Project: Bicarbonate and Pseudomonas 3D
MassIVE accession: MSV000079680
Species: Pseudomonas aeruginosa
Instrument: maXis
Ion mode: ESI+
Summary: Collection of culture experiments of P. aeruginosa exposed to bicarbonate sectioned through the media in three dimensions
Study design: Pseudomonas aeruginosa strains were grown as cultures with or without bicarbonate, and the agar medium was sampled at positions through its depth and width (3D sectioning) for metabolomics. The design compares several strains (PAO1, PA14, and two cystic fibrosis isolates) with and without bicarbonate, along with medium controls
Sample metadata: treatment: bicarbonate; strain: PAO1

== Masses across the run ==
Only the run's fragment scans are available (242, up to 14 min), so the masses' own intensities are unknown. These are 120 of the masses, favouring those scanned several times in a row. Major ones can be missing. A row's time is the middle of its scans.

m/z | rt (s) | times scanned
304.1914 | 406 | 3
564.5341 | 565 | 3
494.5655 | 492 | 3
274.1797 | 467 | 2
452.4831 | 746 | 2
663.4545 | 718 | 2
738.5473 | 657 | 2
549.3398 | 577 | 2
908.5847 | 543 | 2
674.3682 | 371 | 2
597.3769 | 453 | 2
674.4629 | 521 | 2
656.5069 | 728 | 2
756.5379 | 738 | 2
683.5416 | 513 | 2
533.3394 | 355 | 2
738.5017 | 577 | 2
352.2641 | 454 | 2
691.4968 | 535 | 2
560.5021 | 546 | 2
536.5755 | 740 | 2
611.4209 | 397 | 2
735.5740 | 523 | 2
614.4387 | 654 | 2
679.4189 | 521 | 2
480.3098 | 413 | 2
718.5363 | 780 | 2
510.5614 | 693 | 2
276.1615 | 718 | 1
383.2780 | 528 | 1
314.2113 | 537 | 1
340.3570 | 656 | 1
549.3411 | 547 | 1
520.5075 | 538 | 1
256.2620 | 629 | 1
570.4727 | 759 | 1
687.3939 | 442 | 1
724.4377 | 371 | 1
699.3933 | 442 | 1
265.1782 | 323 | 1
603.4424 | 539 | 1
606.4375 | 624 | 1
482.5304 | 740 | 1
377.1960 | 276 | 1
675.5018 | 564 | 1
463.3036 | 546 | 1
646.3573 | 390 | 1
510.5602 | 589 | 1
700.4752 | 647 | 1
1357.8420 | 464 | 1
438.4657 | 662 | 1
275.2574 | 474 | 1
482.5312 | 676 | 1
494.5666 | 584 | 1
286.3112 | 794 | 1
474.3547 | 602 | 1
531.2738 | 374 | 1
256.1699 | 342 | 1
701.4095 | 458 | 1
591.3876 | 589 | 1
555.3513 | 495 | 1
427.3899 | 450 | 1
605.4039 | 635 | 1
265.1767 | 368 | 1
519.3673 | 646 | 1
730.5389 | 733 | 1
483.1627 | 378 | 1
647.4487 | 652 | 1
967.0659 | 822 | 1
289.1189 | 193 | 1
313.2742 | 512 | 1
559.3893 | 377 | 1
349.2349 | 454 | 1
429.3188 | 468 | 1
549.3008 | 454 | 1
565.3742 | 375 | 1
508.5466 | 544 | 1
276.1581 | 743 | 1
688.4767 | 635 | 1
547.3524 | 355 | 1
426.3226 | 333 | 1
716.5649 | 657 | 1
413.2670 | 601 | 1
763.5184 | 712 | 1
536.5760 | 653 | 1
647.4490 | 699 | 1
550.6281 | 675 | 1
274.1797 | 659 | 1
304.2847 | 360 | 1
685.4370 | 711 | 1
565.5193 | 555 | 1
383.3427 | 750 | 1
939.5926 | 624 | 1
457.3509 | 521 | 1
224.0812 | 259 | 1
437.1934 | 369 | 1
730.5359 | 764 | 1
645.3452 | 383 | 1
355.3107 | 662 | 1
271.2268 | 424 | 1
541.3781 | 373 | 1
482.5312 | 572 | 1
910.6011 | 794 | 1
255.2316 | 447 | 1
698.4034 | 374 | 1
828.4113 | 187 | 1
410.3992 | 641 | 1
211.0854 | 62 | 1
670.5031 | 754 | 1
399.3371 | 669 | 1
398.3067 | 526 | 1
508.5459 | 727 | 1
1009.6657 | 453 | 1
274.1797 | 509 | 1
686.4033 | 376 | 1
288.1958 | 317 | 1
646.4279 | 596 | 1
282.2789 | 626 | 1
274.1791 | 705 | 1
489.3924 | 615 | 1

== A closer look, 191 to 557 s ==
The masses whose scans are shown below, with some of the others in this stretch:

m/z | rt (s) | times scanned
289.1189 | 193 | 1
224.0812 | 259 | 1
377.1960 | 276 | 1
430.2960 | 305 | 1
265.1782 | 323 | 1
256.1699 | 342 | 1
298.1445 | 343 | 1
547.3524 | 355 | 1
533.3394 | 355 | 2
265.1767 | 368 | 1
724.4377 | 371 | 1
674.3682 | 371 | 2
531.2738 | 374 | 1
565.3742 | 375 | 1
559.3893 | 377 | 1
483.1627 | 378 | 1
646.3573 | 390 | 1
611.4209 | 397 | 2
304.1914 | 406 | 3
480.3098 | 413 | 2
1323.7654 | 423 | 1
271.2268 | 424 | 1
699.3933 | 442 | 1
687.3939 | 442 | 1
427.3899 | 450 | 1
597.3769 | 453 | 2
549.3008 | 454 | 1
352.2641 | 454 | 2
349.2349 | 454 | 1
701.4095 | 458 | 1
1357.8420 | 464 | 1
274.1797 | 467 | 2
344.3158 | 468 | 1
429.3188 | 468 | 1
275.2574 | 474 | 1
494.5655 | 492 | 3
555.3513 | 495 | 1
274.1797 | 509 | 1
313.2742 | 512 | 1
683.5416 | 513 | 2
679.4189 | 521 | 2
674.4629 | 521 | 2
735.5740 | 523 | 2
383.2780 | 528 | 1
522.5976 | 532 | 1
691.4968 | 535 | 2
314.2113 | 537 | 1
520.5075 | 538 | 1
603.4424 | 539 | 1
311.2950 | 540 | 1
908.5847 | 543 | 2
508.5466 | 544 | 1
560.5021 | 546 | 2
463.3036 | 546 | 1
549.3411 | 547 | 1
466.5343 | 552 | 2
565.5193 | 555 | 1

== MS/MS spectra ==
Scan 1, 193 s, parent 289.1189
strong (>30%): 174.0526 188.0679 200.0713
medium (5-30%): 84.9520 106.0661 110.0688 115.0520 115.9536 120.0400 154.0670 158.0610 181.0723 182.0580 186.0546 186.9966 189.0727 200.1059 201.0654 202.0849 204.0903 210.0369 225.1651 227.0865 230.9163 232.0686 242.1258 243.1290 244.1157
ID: C15H17N2O4+; most likely C15H16N2O4 as [M+H]+. No structure assigned. Much of the strong signal is not assigned to this ion.

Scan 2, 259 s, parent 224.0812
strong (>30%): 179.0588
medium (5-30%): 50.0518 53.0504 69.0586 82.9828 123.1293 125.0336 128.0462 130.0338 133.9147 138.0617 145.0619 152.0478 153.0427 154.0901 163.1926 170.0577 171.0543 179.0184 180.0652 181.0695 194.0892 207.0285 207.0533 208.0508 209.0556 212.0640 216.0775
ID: [M+H]+ of C13H9N3O; a weak lead is phenazine-1-carboxamide, NC(=O)c1cccc2nc3ccccc3nc12 or something close to it. (p = 0.62). Class: Diazanaphthalenes.
Assigned peaks:
  m/z 171.0543 C10H7N2O+ (C3H3N lost)
  m/z 179.0588 C12H7N2+ (CH3NO lost)
Ranked candidates for C13H9N3O [M+H]+:
  phenazine-1-carboxamide, NC(=O)c1cccc2nc3ccccc3nc12: 0.43
  something else: 0.57

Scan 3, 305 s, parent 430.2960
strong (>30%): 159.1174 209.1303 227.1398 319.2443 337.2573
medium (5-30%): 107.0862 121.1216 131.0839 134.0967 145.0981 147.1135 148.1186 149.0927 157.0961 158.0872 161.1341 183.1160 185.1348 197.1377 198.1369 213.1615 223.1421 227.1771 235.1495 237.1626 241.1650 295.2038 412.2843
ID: Ion formula probably C26H40NO4+. Another ion of the same compound would help confirm this. Much of the strong signal is not assigned to this ion.

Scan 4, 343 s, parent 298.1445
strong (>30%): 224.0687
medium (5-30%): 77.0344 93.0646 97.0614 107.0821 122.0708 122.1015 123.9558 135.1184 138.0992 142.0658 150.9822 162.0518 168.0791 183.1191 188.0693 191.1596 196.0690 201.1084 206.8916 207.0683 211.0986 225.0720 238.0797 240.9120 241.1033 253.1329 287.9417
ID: C18H20NO3+; most likely C18H19NO3 as [M+H]+. No structure assigned. Much of the strong signal is not assigned to this ion.

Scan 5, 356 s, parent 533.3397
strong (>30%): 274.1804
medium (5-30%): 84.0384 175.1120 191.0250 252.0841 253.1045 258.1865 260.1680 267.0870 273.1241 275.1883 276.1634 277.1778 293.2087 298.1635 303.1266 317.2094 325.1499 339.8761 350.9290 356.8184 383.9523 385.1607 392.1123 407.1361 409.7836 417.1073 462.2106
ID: Tentative formulas, best first: C30H49N2O4S+, score 0.08.

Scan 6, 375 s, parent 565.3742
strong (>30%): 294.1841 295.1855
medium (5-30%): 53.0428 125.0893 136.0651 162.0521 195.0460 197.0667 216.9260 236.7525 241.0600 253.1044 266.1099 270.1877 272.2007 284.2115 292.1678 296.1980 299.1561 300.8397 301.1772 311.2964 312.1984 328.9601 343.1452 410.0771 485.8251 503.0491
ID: Ion formula probably C36H50N2NaO2+. Another ion of the same compound would help confirm this. (p = 0.77).
Assigned peaks:
  m/z 162.0521 C7H9NNaO2+
  m/z 197.0667 C10H10N2NaO+
  m/z 272.2007 C18H26NO+
  m/z 296.1980 C18H27NNaO+
  m/z 299.1561 C21H19N2+
  m/z 311.2964 C20H39O2+

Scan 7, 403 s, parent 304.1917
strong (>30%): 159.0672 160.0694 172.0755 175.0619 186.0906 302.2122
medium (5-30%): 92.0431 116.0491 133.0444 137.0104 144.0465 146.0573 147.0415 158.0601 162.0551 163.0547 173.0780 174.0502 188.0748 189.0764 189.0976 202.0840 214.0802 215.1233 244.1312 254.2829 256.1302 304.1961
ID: Ion formula C18H26NO3+; adduct and structure open.

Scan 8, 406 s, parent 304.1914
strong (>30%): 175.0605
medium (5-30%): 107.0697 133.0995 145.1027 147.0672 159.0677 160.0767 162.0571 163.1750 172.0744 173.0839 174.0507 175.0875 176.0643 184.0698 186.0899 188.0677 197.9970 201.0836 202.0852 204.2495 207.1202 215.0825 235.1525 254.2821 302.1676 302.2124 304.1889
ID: Ion formula C18H26NO3+; adduct and structure open. Much of the strong signal is not assigned to this ion.

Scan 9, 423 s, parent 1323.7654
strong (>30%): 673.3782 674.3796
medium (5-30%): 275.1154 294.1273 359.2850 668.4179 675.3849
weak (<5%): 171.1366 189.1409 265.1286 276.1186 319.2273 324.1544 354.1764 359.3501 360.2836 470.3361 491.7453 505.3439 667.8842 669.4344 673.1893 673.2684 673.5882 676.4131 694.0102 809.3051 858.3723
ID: Ion formula C64H116NaO26+; adduct and structure open. Another ion of the same compound would help confirm this. Much of the strong signal is not assigned to this ion.

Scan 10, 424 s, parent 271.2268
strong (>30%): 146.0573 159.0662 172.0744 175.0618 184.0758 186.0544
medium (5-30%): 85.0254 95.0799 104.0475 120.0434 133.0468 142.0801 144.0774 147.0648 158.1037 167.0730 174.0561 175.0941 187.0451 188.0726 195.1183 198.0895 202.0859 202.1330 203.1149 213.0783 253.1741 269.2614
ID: Unknown.

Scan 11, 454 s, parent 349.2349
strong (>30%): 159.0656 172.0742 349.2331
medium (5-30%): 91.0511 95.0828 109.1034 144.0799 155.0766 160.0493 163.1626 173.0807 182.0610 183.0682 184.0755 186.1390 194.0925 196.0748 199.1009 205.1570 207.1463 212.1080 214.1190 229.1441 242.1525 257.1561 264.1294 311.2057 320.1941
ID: Ion formula probably C21H33O4+. The call may need more than this one scan. Much of the strong signal is not assigned to this ion.

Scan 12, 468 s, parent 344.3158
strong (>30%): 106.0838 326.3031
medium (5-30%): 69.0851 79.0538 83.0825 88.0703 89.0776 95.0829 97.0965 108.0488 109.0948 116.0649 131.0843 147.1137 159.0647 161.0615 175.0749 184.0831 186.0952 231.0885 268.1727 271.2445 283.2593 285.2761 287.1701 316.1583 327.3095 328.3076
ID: Ion formula C20H42NO3+; adduct and structure open. Much of the strong signal is not assigned to this ion.

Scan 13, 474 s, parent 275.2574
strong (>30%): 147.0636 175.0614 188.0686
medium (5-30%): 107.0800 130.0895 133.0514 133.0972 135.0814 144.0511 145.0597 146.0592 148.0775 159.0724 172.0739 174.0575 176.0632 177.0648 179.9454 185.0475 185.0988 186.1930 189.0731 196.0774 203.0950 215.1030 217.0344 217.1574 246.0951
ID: Unassigned.

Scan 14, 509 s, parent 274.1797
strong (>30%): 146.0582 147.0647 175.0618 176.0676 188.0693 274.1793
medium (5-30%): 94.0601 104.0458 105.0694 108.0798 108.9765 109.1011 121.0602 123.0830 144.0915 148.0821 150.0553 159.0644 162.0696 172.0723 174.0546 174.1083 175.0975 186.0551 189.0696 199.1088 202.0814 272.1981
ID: C17H24NO2+; most likely C17H23NO2 as [M+H]+. No structure assigned. Much of the strong signal is not assigned to this ion.

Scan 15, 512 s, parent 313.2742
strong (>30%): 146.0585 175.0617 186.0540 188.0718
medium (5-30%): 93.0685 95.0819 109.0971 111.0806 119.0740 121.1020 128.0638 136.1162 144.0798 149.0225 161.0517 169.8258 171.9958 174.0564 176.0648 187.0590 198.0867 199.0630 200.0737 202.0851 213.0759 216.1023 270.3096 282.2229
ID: Ion formula probably C19H37O3+. The call may need more than this one scan. Much of the strong signal is not assigned to this ion.

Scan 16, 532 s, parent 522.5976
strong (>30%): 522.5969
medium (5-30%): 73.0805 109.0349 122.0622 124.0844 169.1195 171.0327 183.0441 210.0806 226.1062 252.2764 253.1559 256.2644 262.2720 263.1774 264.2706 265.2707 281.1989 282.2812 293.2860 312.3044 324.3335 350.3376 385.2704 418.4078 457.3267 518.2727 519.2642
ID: Ion formula probably C36H76N+. Much of the strong signal is not assigned to this ion.

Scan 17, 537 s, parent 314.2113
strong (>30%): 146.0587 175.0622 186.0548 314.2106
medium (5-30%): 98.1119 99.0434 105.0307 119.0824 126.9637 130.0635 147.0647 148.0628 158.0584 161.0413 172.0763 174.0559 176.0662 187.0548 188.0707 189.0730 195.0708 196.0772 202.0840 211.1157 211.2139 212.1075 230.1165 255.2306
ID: C20H28NO2+; most likely C20H27NO2 as [M+H]+. No structure assigned. (p = 0.80). Class: Quinolines and derivatives.
Assigned peaks:
  m/z 99.0434 C5H7O2+
  m/z 146.0587 C9H8NO+ (C11H20O lost)
  m/z 172.0763 C11H10NO+ (C9H18O lost)
  m/z 174.0559 C10H8NO2+ (C10H20 lost)
  m/z 175.0622 C10H9NO2+•
  m/z 186.0548 C11H8NO2+ (C9H20 lost)
  m/z 188.0707 C11H10NO2+ (C9H18 lost)
  m/z 212.1075 C14H14NO+ (C6H14O lost)
  m/z 230.1165 C14H16NO2+ (C6H12 lost)
  m/z 314.2106 precursor
Ranked candidates for C20H27NO2 [M+H]+:
  1-hydroxy-2-[(Z)-undec-4-enyl]quinolin-4-one, CCCCCCC=CCCCc1cc(=O)c2ccccc2n1O: 0.18
  2-((Z)-undec-4'-enyl)-4-hydroxyquinoline N-oxide, CCCCCCC=CCCCc1cc(O)c2ccccc2[n+]1[O-]: 0.04
  something else: 0.78

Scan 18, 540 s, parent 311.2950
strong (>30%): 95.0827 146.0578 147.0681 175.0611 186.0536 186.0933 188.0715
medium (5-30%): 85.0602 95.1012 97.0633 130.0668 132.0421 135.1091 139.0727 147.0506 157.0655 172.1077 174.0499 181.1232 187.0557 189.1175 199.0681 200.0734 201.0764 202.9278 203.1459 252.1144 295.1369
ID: Ion formula probably C20H39O2+. Much of the strong signal is not assigned to this ion.

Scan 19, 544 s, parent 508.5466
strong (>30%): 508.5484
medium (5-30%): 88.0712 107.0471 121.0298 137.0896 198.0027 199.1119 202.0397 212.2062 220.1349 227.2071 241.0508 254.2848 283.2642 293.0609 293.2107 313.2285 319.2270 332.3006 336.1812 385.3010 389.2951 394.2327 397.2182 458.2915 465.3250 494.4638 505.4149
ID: Ion formula probably C34H70NO+. This scan alone may not settle the call. Much of the strong signal is not assigned to this ion.

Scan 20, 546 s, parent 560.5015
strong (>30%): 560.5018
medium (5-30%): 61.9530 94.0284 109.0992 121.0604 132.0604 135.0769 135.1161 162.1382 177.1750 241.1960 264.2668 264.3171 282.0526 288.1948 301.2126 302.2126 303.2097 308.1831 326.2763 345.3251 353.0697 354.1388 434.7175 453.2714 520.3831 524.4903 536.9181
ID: Ion formula C34H67NNaO3+; adduct and structure open. Another ion of the same compound would help confirm this.

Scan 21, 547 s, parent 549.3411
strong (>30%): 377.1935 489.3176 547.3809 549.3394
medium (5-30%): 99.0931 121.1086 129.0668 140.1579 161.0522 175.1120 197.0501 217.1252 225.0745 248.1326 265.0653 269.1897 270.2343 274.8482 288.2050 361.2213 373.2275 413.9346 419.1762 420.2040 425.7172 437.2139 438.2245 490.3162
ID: Ion formula probably C29H50NaO8+. This scan alone may not settle the call.

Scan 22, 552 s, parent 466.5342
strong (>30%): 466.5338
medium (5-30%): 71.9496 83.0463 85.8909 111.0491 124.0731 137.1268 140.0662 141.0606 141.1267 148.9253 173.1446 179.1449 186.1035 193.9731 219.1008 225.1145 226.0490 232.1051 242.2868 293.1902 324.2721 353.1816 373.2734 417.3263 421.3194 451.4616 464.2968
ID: Ion formula probably C32H68N+. This scan alone may not settle the call.

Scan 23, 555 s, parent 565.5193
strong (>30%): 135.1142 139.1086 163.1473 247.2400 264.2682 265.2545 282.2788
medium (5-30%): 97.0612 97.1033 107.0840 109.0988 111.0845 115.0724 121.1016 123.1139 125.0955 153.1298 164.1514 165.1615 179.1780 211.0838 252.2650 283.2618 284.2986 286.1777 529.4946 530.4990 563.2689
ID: Ion formula probably C36H69O4+. Much of the strong signal is not assigned to this ion.

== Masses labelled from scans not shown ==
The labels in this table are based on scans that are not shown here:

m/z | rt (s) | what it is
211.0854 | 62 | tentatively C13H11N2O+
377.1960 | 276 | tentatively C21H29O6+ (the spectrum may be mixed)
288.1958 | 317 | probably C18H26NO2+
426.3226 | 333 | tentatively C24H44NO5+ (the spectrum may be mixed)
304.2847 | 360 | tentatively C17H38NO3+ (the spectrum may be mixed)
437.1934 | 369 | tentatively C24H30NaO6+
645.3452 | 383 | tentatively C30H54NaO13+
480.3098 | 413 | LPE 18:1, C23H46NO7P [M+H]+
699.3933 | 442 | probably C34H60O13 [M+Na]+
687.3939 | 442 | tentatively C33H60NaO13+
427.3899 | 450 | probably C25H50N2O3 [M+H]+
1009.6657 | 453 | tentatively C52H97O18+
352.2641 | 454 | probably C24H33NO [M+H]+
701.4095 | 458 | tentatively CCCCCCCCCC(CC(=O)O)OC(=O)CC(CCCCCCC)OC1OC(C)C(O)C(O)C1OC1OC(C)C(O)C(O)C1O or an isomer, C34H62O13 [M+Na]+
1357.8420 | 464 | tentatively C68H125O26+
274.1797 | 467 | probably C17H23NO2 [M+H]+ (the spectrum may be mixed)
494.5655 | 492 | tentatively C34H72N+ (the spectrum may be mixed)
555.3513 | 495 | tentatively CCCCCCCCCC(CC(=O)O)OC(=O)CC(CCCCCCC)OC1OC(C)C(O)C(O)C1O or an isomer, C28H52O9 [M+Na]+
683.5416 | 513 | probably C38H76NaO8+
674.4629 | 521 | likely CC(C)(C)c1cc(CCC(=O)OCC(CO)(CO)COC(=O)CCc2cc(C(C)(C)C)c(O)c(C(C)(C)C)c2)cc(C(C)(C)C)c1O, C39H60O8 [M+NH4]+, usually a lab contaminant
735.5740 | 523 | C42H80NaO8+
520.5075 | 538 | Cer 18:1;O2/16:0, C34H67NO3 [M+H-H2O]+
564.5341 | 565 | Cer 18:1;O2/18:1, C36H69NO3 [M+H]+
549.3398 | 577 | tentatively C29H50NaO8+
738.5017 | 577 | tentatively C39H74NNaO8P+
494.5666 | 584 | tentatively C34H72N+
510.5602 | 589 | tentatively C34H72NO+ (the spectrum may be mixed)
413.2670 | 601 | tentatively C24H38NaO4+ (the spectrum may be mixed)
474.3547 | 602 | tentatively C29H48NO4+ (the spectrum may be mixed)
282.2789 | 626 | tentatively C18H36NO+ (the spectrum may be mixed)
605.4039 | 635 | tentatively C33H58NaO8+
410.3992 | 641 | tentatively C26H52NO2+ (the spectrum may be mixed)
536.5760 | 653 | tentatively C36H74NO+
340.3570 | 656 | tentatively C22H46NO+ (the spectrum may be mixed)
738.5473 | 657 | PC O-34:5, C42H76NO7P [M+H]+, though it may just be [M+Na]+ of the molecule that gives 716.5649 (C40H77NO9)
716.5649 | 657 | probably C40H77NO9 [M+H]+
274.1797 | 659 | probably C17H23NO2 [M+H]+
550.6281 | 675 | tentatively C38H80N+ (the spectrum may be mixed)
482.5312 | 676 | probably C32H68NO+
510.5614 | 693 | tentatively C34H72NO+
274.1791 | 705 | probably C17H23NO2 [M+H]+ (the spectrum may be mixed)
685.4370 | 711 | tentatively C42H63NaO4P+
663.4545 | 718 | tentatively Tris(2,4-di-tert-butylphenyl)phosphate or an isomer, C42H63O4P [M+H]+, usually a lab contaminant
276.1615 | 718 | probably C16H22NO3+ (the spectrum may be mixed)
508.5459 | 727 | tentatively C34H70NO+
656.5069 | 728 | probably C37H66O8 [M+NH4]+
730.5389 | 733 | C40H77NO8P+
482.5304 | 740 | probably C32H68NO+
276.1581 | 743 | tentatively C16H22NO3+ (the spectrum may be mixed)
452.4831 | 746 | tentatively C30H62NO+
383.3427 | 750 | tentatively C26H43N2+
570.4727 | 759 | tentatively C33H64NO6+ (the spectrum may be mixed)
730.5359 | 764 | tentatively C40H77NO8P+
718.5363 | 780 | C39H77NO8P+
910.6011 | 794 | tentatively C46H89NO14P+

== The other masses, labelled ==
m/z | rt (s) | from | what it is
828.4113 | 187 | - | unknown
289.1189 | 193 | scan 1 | probably C15H16N2O4 [M+H]+ (the spectrum may be mixed)
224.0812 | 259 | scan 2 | tentatively phenazine-1-carboxamide or an isomer, C13H9N3O [M+H]+
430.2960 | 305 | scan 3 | tentatively C26H40NO4+ (the spectrum may be mixed)
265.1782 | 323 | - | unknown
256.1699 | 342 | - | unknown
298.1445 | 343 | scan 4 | probably C18H19NO3 [M+H]+ (the spectrum may be mixed)
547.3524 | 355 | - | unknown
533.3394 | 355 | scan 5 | unknown
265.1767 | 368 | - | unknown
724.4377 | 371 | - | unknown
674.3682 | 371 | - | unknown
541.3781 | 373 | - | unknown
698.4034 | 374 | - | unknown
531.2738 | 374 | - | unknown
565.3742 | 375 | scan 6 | tentatively C36H50N2NaO2+
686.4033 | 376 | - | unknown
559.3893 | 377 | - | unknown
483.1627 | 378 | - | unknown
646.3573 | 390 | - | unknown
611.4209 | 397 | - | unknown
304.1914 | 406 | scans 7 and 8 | probably C18H26NO3+
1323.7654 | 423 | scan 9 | probably C64H116NaO26+ (the spectrum may be mixed)
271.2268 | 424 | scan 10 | unknown
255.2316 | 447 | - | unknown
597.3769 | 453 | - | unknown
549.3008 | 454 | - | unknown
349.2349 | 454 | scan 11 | tentatively C21H33O4+ (the spectrum may be mixed)
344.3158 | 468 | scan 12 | probably C20H42NO3+ (the spectrum may be mixed)
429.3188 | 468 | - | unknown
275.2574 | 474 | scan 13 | unknown
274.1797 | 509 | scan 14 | probably C17H23NO2 [M+H]+ (the spectrum may be mixed)
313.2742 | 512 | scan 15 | tentatively C19H37O3+ (the spectrum may be mixed)
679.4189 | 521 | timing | probably [M+Na]+ of the molecule that gives 674.4629 (C39H60O8), usually a lab contaminant
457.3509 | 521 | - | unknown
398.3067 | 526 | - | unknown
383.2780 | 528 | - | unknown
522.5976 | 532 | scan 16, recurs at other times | tentatively C36H76N+ (the spectrum may be mixed) (perhaps background, or a peak's tail)
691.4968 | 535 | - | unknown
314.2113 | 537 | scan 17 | probably C20H27NO2 [M+H]+
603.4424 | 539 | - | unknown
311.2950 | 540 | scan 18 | tentatively C20H39O2+ (the spectrum may be mixed)
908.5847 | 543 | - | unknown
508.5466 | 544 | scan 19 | tentatively C34H70NO+ (the spectrum may be mixed)
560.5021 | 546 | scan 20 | probably C34H67NNaO3+
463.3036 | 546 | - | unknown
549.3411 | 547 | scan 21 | tentatively C29H50NaO8+
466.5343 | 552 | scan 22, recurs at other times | tentatively C32H68N+ (perhaps background, or a peak's tail)
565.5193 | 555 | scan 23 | tentatively C36H69O4+ (the spectrum may be mixed)
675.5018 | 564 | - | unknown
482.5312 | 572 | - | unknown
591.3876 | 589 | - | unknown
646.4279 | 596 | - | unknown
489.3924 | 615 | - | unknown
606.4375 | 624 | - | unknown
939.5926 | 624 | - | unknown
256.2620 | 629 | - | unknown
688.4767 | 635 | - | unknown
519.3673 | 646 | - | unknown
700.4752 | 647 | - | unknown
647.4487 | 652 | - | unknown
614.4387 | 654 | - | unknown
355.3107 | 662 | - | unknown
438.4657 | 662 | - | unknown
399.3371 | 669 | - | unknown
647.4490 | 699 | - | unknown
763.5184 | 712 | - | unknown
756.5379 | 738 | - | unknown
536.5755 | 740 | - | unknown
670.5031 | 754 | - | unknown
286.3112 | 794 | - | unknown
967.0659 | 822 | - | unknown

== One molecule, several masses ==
- At 521 s, 2 masses probably come from one molecule, likely CC(C)(C)c1cc(CCC(=O)OCC(CO)(CO)COC(=O)CCc2cc(C(C)(C)C)c(O)c(C(C)(C)C)c2)cc(C(C)(C)C)c1O (C39H60O8), usually a lab contaminant: 674.4629 [M+NH4]+ and 679.4189 [M+Na]+.